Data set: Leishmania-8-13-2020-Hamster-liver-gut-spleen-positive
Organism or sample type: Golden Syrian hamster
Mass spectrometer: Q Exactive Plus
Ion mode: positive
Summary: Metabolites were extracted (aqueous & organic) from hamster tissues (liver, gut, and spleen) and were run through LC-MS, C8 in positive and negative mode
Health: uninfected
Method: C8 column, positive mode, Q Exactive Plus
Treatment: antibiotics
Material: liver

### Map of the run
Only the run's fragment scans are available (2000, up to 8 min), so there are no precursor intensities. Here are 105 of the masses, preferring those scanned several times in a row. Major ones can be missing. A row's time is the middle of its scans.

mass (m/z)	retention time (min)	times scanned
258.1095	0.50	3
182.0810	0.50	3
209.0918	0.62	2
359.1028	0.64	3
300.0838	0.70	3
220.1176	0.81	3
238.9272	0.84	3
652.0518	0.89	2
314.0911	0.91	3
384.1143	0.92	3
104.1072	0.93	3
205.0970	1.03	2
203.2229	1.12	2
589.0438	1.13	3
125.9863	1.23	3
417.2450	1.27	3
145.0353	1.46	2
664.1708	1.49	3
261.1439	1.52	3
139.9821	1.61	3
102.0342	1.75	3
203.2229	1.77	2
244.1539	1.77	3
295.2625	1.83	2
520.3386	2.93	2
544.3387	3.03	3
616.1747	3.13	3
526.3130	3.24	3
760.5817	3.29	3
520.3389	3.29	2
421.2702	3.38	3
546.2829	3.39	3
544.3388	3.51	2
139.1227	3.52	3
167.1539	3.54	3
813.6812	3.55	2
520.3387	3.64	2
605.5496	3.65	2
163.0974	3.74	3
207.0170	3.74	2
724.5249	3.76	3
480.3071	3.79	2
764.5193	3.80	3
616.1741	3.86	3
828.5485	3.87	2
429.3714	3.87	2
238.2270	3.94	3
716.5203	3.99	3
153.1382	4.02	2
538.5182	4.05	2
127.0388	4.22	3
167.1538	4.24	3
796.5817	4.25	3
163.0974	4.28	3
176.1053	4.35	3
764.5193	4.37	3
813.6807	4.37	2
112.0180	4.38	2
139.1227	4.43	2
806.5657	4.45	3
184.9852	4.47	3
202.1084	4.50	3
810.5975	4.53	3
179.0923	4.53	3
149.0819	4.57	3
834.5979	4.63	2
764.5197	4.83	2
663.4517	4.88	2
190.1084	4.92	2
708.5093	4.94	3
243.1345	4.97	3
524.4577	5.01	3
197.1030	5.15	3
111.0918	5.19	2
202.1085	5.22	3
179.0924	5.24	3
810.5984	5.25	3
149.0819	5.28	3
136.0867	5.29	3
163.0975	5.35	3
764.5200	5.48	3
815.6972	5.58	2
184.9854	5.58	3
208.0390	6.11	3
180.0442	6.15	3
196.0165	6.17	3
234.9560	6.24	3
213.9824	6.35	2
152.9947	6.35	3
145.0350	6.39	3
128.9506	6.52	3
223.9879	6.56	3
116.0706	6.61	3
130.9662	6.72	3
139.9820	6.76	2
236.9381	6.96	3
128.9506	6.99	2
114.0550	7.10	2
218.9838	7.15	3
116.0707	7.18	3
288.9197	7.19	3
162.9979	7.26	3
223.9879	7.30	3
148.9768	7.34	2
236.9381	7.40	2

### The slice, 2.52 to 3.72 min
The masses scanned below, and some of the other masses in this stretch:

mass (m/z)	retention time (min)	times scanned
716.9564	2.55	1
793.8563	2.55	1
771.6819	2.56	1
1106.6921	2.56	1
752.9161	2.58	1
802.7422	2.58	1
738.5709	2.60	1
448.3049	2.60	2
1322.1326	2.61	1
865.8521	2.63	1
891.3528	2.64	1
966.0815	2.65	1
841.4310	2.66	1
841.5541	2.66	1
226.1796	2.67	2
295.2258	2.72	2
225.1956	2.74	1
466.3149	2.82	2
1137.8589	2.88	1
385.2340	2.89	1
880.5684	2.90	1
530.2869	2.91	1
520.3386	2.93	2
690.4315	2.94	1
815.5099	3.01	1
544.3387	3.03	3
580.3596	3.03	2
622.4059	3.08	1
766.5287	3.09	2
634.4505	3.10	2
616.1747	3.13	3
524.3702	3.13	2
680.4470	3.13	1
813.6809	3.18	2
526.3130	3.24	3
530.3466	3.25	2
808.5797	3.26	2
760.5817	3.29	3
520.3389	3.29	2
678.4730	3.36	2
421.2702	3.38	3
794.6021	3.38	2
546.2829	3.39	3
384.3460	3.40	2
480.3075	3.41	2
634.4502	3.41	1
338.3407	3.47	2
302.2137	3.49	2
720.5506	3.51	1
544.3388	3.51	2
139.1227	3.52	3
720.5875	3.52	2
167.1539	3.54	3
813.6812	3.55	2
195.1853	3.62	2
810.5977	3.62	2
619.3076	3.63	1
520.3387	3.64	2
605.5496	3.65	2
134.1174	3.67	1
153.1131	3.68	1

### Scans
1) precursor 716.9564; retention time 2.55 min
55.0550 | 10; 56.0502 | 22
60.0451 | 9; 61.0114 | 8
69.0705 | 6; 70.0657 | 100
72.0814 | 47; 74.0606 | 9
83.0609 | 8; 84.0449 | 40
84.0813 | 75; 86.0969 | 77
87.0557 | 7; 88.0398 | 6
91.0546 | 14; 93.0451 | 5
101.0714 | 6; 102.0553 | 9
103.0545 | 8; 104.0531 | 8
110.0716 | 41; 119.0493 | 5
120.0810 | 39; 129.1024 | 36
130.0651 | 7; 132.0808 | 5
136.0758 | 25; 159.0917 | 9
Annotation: Small ions: 159.0917 C10H11N2+, 132.0808 C9H10N+, 130.0651 C9H8N+, 120.0810 C8H10N+, 103.0545 C8H7+, 102.0553 C4H8NO2+, 101.0714 C4H9N2O+, 91.0546 C7H7+, 88.0398 C3H6NO2+, 87.0557 C3H7N2O+, 86.0969 C5H12N+, 84.0813 C5H10N+, 84.0449 C4H6NO+, 83.0609 C4H7N2+, 74.0606 C3H8NO+, 72.0814 C4H10N+, 70.0657 C4H8N+, 69.0705 C5H9+, 60.0451 C2H6NO+, 56.0502 C3H6N+, 55.0550 C4H7+. Possible markers: 120.0810 (phenylalanine immonium), 86.0969 (leucine or isoleucine immonium), 84.0813 (lysine or pipecolate immonium).

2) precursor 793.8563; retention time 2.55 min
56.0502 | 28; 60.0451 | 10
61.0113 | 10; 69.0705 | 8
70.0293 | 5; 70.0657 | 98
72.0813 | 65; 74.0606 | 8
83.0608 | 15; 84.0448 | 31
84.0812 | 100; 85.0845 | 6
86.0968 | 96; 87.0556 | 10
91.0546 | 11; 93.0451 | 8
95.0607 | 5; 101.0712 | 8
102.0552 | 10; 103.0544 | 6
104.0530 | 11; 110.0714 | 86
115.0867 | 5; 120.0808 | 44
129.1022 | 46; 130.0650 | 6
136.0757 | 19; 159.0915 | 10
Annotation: Small ions: 159.0915 C10H11N2+, 130.0650 C9H8N+, 120.0808 C8H10N+, 115.0867 C5H11N2O+, 103.0544 C8H7+, 102.0552 C4H8NO2+, 101.0712 C4H9N2O+, 95.0607 C5H7N2+, 93.0451 C5H5N2+, 91.0546 C7H7+, 87.0556 C3H7N2O+, 86.0968 C5H12N+, 84.0812 C5H10N+, 84.0448 C4H6NO+, 83.0608 C4H7N2+, 74.0606 C3H8NO+, 72.0813 C4H10N+, 70.0657 C4H8N+, 70.0293 C3H4NO+, 69.0705 C5H9+, 60.0451 C2H6NO+, 56.0502 C3H6N+. Possible markers: 120.0808 (phenylalanine immonium), 86.0968 (leucine or isoleucine immonium), 84.0812 (lysine or pipecolate immonium).

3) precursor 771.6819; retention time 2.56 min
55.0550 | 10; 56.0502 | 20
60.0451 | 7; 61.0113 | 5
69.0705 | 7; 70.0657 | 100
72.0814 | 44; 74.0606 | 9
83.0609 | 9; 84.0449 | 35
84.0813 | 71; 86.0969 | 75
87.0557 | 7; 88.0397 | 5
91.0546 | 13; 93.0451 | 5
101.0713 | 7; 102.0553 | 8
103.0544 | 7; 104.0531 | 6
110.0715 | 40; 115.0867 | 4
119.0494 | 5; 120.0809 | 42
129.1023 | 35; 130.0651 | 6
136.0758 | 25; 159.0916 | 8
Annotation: Small ions: 159.0916 C10H11N2+, 130.0651 C9H8N+, 120.0809 C8H10N+, 103.0544 C8H7+, 102.0553 C4H8NO2+, 101.0713 C4H9N2O+, 91.0546 C7H7+, 87.0557 C3H7N2O+, 86.0969 C5H12N+, 84.0813 C5H10N+, 84.0449 C4H6NO+, 83.0609 C4H7N2+, 74.0606 C3H8NO+, 72.0814 C4H10N+, 70.0657 C4H8N+, 69.0705 C5H9+, 60.0451 C2H6NO+, 56.0502 C3H6N+, 55.0550 C4H7+. Possible markers: 120.0809 (phenylalanine immonium), 86.0969 (leucine or isoleucine immonium), 84.0813 (lysine or pipecolate immonium).

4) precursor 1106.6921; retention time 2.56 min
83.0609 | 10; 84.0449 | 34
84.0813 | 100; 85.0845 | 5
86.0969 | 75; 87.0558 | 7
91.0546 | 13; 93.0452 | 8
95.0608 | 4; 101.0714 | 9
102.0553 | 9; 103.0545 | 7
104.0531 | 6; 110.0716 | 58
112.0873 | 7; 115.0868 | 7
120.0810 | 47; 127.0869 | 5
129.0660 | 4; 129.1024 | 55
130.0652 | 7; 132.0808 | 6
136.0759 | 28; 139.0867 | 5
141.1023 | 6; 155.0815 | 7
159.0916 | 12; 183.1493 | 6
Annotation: Small ions: 159.0916 C10H11N2+, 132.0808 C9H10N+, 130.0652 C9H8N+, 120.0810 C8H10N+, 115.0868 C5H11N2O+, 103.0545 C8H7+, 102.0553 C4H8NO2+, 101.0714 C4H9N2O+, 93.0452 C5H5N2+, 91.0546 C7H7+, 87.0558 C3H7N2O+, 86.0969 C5H12N+, 84.0813 C5H10N+, 84.0449 C4H6NO+, 83.0609 C4H7N2+. Possible markers: 120.0810 (phenylalanine immonium), 86.0969 (leucine or isoleucine immonium), 84.0813 (lysine or pipecolate immonium).

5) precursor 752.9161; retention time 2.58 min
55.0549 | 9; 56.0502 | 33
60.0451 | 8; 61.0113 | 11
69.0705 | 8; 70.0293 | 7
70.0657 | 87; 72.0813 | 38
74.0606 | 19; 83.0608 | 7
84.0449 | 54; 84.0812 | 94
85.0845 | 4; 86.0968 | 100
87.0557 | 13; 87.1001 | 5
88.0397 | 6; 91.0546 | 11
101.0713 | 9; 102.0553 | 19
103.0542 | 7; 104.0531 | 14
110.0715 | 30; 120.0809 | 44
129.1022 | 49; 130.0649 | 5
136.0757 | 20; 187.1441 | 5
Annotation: Small ions: 120.0809 C8H10N+, 103.0542 C8H7+, 102.0553 C4H8NO2+, 101.0713 C4H9N2O+, 91.0546 C7H7+, 88.0397 C3H6NO2+, 87.0557 C3H7N2O+, 86.0968 C5H12N+, 84.0812 C5H10N+, 84.0449 C4H6NO+, 83.0608 C4H7N2+, 74.0606 C3H8NO+, 72.0813 C4H10N+, 70.0657 C4H8N+, 70.0293 C3H4NO+, 69.0705 C5H9+, 60.0451 C2H6NO+, 56.0502 C3H6N+, 55.0549 C4H7+. Possible markers: 120.0809 (phenylalanine immonium), 86.0968 (leucine or isoleucine immonium), 84.0812 (lysine or pipecolate immonium).

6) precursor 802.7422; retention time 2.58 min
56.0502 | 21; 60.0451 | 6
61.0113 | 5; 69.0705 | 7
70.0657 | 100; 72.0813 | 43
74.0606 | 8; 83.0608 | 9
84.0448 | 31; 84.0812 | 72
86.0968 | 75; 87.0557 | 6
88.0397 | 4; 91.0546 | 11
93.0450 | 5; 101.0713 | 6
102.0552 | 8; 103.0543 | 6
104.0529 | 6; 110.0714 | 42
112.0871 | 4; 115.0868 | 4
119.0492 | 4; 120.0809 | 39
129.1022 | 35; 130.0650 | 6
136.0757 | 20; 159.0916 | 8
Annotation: Small ions: 159.0916 C10H11N2+, 130.0650 C9H8N+, 120.0809 C8H10N+, 103.0543 C8H7+, 102.0552 C4H8NO2+, 101.0713 C4H9N2O+, 91.0546 C7H7+, 87.0557 C3H7N2O+, 86.0968 C5H12N+, 84.0812 C5H10N+, 84.0448 C4H6NO+, 83.0608 C4H7N2+, 74.0606 C3H8NO+, 72.0813 C4H10N+, 70.0657 C4H8N+, 69.0705 C5H9+, 60.0451 C2H6NO+, 56.0502 C3H6N+. Possible markers: 120.0809 (phenylalanine immonium), 86.0968 (leucine or isoleucine immonium), 84.0812 (lysine or pipecolate immonium).

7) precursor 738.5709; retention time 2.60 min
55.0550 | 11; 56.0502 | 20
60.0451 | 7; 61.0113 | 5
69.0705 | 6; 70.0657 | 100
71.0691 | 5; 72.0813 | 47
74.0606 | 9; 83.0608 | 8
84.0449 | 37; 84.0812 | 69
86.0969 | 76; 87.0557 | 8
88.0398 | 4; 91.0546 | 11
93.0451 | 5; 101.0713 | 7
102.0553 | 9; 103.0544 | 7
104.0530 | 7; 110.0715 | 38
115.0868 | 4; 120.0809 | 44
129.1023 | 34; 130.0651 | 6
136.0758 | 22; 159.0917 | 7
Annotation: Small ions: 159.0917 C10H11N2+, 130.0651 C9H8N+, 120.0809 C8H10N+, 103.0544 C8H7+, 102.0553 C4H8NO2+, 101.0713 C4H9N2O+, 93.0451 C5H5N2+, 91.0546 C7H7+, 87.0557 C3H7N2O+, 86.0969 C5H12N+, 84.0812 C5H10N+, 84.0449 C4H6NO+, 83.0608 C4H7N2+, 74.0606 C3H8NO+, 72.0813 C4H10N+, 70.0657 C4H8N+, 69.0705 C5H9+, 60.0451 C2H6NO+, 56.0502 C3H6N+, 55.0550 C4H7+. Possible markers: 120.0809 (phenylalanine immonium), 86.0969 (leucine or isoleucine immonium), 84.0812 (lysine or pipecolate immonium).

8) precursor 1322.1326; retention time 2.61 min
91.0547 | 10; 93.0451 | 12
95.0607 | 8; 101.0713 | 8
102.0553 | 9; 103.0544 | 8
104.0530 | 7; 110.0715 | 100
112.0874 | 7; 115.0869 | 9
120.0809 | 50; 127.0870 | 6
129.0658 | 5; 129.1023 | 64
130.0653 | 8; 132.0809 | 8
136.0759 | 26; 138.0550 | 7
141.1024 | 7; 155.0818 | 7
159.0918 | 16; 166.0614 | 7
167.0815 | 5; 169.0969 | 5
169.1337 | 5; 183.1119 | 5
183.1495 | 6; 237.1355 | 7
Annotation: Small ions: 159.0918 C10H11N2+, 132.0809 C9H10N+, 130.0653 C9H8N+, 129.0658 C5H9N2O2+, 127.0870 C6H11N2O+, 120.0809 C8H10N+, 115.0869 C5H11N2O+, 103.0544 C8H7+, 102.0553 C4H8NO2+, 101.0713 C4H9N2O+, 95.0607 C5H7N2+, 93.0451 C5H5N2+, 91.0547 C7H7+. Possible markers: 159.0918 (tryptophan immonium), 120.0809 (phenylalanine immonium).

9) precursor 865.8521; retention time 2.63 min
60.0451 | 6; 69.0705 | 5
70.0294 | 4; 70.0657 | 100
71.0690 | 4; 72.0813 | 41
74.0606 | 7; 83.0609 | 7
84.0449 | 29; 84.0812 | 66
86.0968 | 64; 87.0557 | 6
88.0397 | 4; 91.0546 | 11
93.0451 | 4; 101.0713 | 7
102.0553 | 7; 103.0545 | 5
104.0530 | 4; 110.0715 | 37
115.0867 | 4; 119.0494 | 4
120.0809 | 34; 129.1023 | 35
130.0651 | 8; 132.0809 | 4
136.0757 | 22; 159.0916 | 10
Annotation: Small ions: 159.0916 C10H11N2+, 130.0651 C9H8N+, 120.0809 C8H10N+, 103.0545 C8H7+, 102.0553 C4H8NO2+, 101.0713 C4H9N2O+, 91.0546 C7H7+, 87.0557 C3H7N2O+, 86.0968 C5H12N+, 84.0812 C5H10N+, 84.0449 C4H6NO+, 83.0609 C4H7N2+, 74.0606 C3H8NO+, 72.0813 C4H10N+, 70.0657 C4H8N+, 60.0451 C2H6NO+. Possible markers: 120.0809 (phenylalanine immonium), 86.0968 (leucine or isoleucine immonium), 84.0812 (lysine or pipecolate immonium).

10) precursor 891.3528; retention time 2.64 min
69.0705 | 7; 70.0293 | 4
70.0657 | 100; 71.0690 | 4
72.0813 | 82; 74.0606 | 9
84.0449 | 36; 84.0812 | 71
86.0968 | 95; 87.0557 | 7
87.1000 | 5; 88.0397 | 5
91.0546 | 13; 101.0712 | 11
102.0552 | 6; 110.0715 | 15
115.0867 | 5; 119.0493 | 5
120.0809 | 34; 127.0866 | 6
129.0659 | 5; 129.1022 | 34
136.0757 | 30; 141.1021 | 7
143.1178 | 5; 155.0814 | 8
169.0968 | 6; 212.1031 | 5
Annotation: Small ions: 120.0809 C8H10N+, 115.0867 C5H11N2O+, 102.0552 C4H8NO2+, 101.0712 C4H9N2O+, 91.0546 C7H7+, 87.0557 C3H7N2O+, 86.0968 C5H12N+, 84.0812 C5H10N+, 84.0449 C4H6NO+, 74.0606 C3H8NO+, 72.0813 C4H10N+, 70.0657 C4H8N+, 69.0705 C5H9+. Possible markers: 120.0809 (phenylalanine immonium), 86.0968 (leucine or isoleucine immonium), 84.0812 (lysine or pipecolate immonium).

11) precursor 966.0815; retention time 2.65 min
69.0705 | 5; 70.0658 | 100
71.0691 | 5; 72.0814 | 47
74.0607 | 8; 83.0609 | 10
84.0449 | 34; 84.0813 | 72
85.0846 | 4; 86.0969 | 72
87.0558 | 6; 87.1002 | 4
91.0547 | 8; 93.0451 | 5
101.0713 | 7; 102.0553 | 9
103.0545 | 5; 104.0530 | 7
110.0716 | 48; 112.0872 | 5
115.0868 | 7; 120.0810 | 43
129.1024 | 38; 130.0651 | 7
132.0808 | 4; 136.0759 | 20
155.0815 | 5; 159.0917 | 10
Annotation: Small ions: 159.0917 C10H11N2+, 130.0651 C9H8N+, 120.0810 C8H10N+, 115.0868 C5H11N2O+, 103.0545 C8H7+, 102.0553 C4H8NO2+, 101.0713 C4H9N2O+, 93.0451 C5H5N2+, 91.0547 C7H7+, 87.0558 C3H7N2O+, 86.0969 C5H12N+, 84.0813 C5H10N+, 84.0449 C4H6NO+, 83.0609 C4H7N2+, 74.0607 C3H8NO+, 72.0814 C4H10N+, 70.0658 C4H8N+. Possible markers: 120.0810 (phenylalanine immonium), 86.0969 (leucine or isoleucine immonium), 84.0813 (lysine or pipecolate immonium).

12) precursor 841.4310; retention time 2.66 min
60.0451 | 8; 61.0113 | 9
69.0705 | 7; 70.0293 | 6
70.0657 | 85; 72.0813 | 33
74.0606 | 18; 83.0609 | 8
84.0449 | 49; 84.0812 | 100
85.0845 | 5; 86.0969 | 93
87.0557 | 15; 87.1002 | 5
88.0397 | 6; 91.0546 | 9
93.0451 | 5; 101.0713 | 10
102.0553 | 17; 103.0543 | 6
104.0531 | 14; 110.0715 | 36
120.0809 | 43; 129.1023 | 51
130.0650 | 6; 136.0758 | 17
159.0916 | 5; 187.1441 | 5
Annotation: Small ions: 159.0916 C10H11N2+, 130.0650 C9H8N+, 120.0809 C8H10N+, 103.0543 C8H7+, 102.0553 C4H8NO2+, 101.0713 C4H9N2O+, 91.0546 C7H7+, 88.0397 C3H6NO2+, 87.0557 C3H7N2O+, 86.0969 C5H12N+, 84.0812 C5H10N+, 84.0449 C4H6NO+, 83.0609 C4H7N2+, 74.0606 C3H8NO+, 72.0813 C4H10N+, 70.0657 C4H8N+, 70.0293 C3H4NO+, 69.0705 C5H9+, 60.0451 C2H6NO+. Possible markers: 120.0809 (phenylalanine immonium), 86.0969 (leucine or isoleucine immonium), 84.0812 (lysine or pipecolate immonium).

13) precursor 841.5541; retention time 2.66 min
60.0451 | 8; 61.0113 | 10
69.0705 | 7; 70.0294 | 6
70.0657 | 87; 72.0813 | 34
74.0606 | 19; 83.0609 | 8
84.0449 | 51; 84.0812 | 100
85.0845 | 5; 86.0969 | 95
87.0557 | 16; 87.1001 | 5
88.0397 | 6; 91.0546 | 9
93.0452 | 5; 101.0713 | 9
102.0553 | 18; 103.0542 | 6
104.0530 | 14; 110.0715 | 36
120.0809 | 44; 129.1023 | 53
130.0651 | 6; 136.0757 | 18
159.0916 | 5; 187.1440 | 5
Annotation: Small ions: 159.0916 C10H11N2+, 130.0651 C9H8N+, 120.0809 C8H10N+, 103.0542 C8H7+, 102.0553 C4H8NO2+, 101.0713 C4H9N2O+, 93.0452 C5H5N2+, 91.0546 C7H7+, 88.0397 C3H6NO2+, 87.0557 C3H7N2O+, 86.0969 C5H12N+, 84.0812 C5H10N+, 84.0449 C4H6NO+, 83.0609 C4H7N2+, 74.0606 C3H8NO+, 72.0813 C4H10N+, 70.0657 C4H8N+, 70.0294 C3H4NO+, 69.0705 C5H9+, 60.0451 C2H6NO+. Possible markers: 120.0809 (phenylalanine immonium), 86.0969 (leucine or isoleucine immonium), 84.0812 (lysine or pipecolate immonium).

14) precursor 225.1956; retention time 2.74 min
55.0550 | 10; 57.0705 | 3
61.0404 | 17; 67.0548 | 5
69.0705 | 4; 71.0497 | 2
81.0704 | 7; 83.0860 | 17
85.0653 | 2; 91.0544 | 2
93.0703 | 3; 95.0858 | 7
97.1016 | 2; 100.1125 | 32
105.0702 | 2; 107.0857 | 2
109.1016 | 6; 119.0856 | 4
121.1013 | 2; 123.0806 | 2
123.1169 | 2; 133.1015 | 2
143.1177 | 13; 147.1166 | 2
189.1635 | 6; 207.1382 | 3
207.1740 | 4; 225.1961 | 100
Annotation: [M+H]+ of C13H24N2O; a weak lead is Dicyclohexylurea, O=C(NC1CCCCC1)NC1CCCCC1 or something close to it. Estimated probability 0.61.
Fragment ions:
- m/z 55.0550 C4H7+
- m/z 57.0705 C4H9+
- m/z 67.0548 C5H7+
- m/z 69.0705 C5H9+
- m/z 71.0497 C4H7O+
- m/z 81.0704 C6H9+
- m/z 83.0860 C6H11+
- m/z 85.0653 C5H9O+
- m/z 91.0544 C7H7+
- m/z 93.0703 C7H9+
- m/z 95.0858 C7H11+
- m/z 97.1016 C7H13+
- m/z 100.1125 C6H14N+
- m/z 105.0702 C8H9+
- m/z 107.0857 C8H11+
- m/z 109.1016 C8H13+
- m/z 119.0856 C9H11+
- m/z 121.1013 C9H13+
- m/z 123.0806 C8H11O+
- m/z 123.1169 C9H15+
- m/z 133.1015 C10H13+
- m/z 143.1177 C7H15N2O+
- m/z 147.1166 C11H15+
- m/z 225.1961 C13H25N2O+ precursor
Candidates for C13H24N2O [M+H]+, with the chance of each:
- Dicyclohexylurea, O=C(NC1CCCCC1)NC1CCCCC1 25%
- other 75%

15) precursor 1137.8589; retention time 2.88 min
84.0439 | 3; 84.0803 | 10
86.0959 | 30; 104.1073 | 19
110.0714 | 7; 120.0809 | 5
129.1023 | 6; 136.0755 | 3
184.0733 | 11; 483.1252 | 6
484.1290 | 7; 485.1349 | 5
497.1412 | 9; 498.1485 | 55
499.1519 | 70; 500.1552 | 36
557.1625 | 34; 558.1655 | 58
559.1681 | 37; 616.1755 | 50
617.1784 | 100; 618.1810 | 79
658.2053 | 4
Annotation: Small ions: 110.0714 C5H8N3+, 104.1073 C5H14NO+, 86.0959 C5H12N+, 84.0803 C5H10N+. Possible markers: 104.1073 (choline).

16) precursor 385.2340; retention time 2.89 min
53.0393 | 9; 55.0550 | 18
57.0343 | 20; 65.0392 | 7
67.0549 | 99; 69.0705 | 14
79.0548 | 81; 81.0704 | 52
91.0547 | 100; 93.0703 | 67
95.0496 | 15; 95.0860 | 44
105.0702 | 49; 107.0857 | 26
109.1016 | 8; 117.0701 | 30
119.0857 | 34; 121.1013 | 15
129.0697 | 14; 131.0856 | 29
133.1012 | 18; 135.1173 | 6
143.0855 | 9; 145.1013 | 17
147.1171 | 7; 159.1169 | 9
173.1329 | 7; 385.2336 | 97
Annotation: Ion formula probably C22H34NaO4+. Estimated probability 0.68.
Fragment ions:
- m/z 53.0393 C4H5+
- m/z 55.0550 C4H7+
- m/z 57.0343 C3H5O+
- m/z 65.0392 C5H5+
- m/z 67.0549 C5H7+
- m/z 69.0705 C5H9+
- m/z 79.0548 C6H7+
- m/z 81.0704 C6H9+
- m/z 91.0547 C7H7+
- m/z 93.0703 C7H9+
- m/z 95.0496 C6H7O+
- m/z 95.0860 C7H11+
- m/z 105.0702 C8H9+
- m/z 107.0857 C8H11+
- m/z 109.1016 C8H13+
- m/z 117.0701 C9H9+
- m/z 119.0857 C9H11+
- m/z 121.1013 C9H13+
- m/z 129.0697 C10H9+
- m/z 131.0856 C10H11+
- m/z 133.1012 C10H13+
- m/z 135.1173 C10H15+
- m/z 143.0855 C11H11+
- m/z 145.1013 C11H13+
- m/z 147.1171 C11H15+
- m/z 159.1169 C12H15+
- m/z 173.1329 C13H17+
- m/z 385.2336 C22H34NaO4+ precursor

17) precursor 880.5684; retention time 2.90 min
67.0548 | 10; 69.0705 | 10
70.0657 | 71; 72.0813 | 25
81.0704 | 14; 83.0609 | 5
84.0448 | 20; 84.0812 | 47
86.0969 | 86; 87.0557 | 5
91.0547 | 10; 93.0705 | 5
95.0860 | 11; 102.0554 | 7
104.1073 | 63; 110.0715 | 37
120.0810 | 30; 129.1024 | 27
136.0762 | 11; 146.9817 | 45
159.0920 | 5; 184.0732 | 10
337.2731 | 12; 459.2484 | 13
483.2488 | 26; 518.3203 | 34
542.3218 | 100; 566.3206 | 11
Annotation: Small ions: 159.0920 C10H11N2+, 136.0762 C8H10NO+, 120.0810 C8H10N+, 104.1073 C5H14NO+, 102.0554 C4H8NO2+, 95.0860 C7H11+, 91.0547 C7H7+, 86.0969 C5H12N+, 84.0812 C5H10N+, 84.0448 C4H6NO+, 83.0609 C4H7N2+, 81.0704 C6H9+, 72.0813 C4H10N+, 70.0657 C4H8N+, 69.0705 C5H9+, 67.0548 C5H7+. Possible markers: 120.0810 (phenylalanine immonium), 104.1073 (choline), 84.0812 (lysine or pipecolate immonium).

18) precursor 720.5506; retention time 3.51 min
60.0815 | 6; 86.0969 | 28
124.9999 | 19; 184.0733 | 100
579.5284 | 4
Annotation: [M+H]+ of PC 31:0, C39H78NO8P (rule-based lipid annotation).
Fragment ions:
- m/z 60.0815 C3H10N+
- m/z 86.0969 C5H12N+
- m/z 124.9999 C2H6O4P+
- m/z 184.0733 C5H15NO4P+

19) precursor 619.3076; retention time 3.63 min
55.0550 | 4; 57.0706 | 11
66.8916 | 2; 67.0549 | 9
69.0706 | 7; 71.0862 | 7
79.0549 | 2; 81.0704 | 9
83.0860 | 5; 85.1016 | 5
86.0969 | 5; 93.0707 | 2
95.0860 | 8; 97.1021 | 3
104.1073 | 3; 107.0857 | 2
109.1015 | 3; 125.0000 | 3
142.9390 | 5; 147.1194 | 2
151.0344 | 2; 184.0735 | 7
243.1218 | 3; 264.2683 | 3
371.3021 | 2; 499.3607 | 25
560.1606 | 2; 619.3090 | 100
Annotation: Small ions: 109.1015 C8H13+, 107.0857 C8H11+, 104.1073 C5H14NO+, 97.1021 C7H13+, 95.0860 C7H11+, 93.0707 C7H9+, 86.0969 C5H12N+, 85.1016 C6H13+, 83.0860 C6H11+, 81.0704 C6H9+, 79.0549 C6H7+, 71.0862 C5H11+, 69.0706 C5H9+, 67.0549 C5H7+, 57.0706 C4H9+, 55.0550 C4H7+.

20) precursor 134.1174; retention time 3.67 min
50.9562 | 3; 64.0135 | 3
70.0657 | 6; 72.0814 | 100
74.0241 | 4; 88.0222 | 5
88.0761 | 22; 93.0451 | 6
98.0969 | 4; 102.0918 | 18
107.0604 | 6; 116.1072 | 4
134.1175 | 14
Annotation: Ion formula probably C6H16NO2+. This spectrum alone may not be enough to confirm it. Estimated probability 0.77.
Fragment ions:
- m/z 70.0657 C4H8N+
- m/z 72.0814 C4H10N+
- m/z 88.0761 C4H10NO+
- m/z 102.0918 C5H12NO+
- m/z 116.1072 C6H14NO+
- m/z 134.1175 C6H16NO2+ precursor

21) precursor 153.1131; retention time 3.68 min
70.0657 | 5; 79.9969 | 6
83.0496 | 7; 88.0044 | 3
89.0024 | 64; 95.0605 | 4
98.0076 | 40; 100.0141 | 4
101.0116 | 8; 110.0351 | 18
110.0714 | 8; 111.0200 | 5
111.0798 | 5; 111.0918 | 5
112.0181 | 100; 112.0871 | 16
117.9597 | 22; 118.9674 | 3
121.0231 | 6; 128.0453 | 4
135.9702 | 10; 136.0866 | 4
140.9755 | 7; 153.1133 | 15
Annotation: Ion formula probably C7H13N4+. Much of the strong signal is not assigned to this ion.

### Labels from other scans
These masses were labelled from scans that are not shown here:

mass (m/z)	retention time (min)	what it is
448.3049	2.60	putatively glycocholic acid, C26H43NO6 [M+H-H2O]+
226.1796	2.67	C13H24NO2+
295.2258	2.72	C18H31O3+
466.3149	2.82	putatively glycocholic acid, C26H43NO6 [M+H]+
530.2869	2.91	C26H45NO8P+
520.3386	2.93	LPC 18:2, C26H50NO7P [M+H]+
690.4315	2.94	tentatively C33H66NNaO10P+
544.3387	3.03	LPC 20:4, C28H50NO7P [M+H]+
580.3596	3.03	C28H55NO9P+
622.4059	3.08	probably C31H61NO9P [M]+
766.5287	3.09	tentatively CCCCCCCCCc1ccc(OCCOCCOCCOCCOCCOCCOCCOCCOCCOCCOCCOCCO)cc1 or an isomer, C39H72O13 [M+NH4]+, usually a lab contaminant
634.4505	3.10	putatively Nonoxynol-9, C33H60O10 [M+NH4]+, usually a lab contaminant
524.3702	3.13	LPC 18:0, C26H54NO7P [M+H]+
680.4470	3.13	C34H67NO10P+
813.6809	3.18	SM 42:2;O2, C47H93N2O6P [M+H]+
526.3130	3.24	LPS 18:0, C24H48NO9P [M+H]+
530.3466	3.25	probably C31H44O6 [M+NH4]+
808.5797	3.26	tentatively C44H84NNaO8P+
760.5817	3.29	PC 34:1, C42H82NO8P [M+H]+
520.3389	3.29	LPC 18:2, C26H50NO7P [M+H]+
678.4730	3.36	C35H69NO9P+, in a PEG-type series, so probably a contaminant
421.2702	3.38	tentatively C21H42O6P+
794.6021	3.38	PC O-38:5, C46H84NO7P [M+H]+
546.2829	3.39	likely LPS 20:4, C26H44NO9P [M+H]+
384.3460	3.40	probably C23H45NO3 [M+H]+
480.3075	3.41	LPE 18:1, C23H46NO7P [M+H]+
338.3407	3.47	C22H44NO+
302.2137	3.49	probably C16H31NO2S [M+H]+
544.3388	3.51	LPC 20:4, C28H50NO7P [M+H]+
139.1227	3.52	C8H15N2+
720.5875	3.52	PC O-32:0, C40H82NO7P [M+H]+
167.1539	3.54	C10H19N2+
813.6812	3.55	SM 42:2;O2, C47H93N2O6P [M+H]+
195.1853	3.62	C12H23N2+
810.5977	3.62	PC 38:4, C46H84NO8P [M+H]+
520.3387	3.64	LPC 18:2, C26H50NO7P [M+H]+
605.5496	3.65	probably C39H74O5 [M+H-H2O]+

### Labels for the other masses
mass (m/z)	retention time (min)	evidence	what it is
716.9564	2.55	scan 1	not assigned
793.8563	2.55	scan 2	not assigned
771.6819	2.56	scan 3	not assigned
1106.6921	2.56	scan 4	not assigned
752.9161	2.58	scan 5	not assigned
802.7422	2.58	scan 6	not assigned
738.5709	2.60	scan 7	not assigned
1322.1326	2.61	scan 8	not assigned
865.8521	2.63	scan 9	not assigned
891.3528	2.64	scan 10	not assigned
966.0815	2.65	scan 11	not assigned
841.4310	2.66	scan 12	not assigned
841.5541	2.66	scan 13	not assigned
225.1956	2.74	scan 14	tentatively Dicyclohexylurea or an isomer, C13H24N2O [M+H]+, usually a lab contaminant
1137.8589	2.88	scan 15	not assigned
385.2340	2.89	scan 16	tentatively C22H34NaO4+
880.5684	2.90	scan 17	not assigned
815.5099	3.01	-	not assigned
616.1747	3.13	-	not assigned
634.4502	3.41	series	likely a PEG-type polymer or detergent, one of a series with steps of C2H4O
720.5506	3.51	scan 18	PC 31:0, C39H78NO8P [M+H]+
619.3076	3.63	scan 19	not assigned
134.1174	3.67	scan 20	tentatively C6H16NO2+
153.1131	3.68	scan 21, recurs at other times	tentatively C7H13N4+ (the spectrum may be mixed) (perhaps background, or a peak's tail)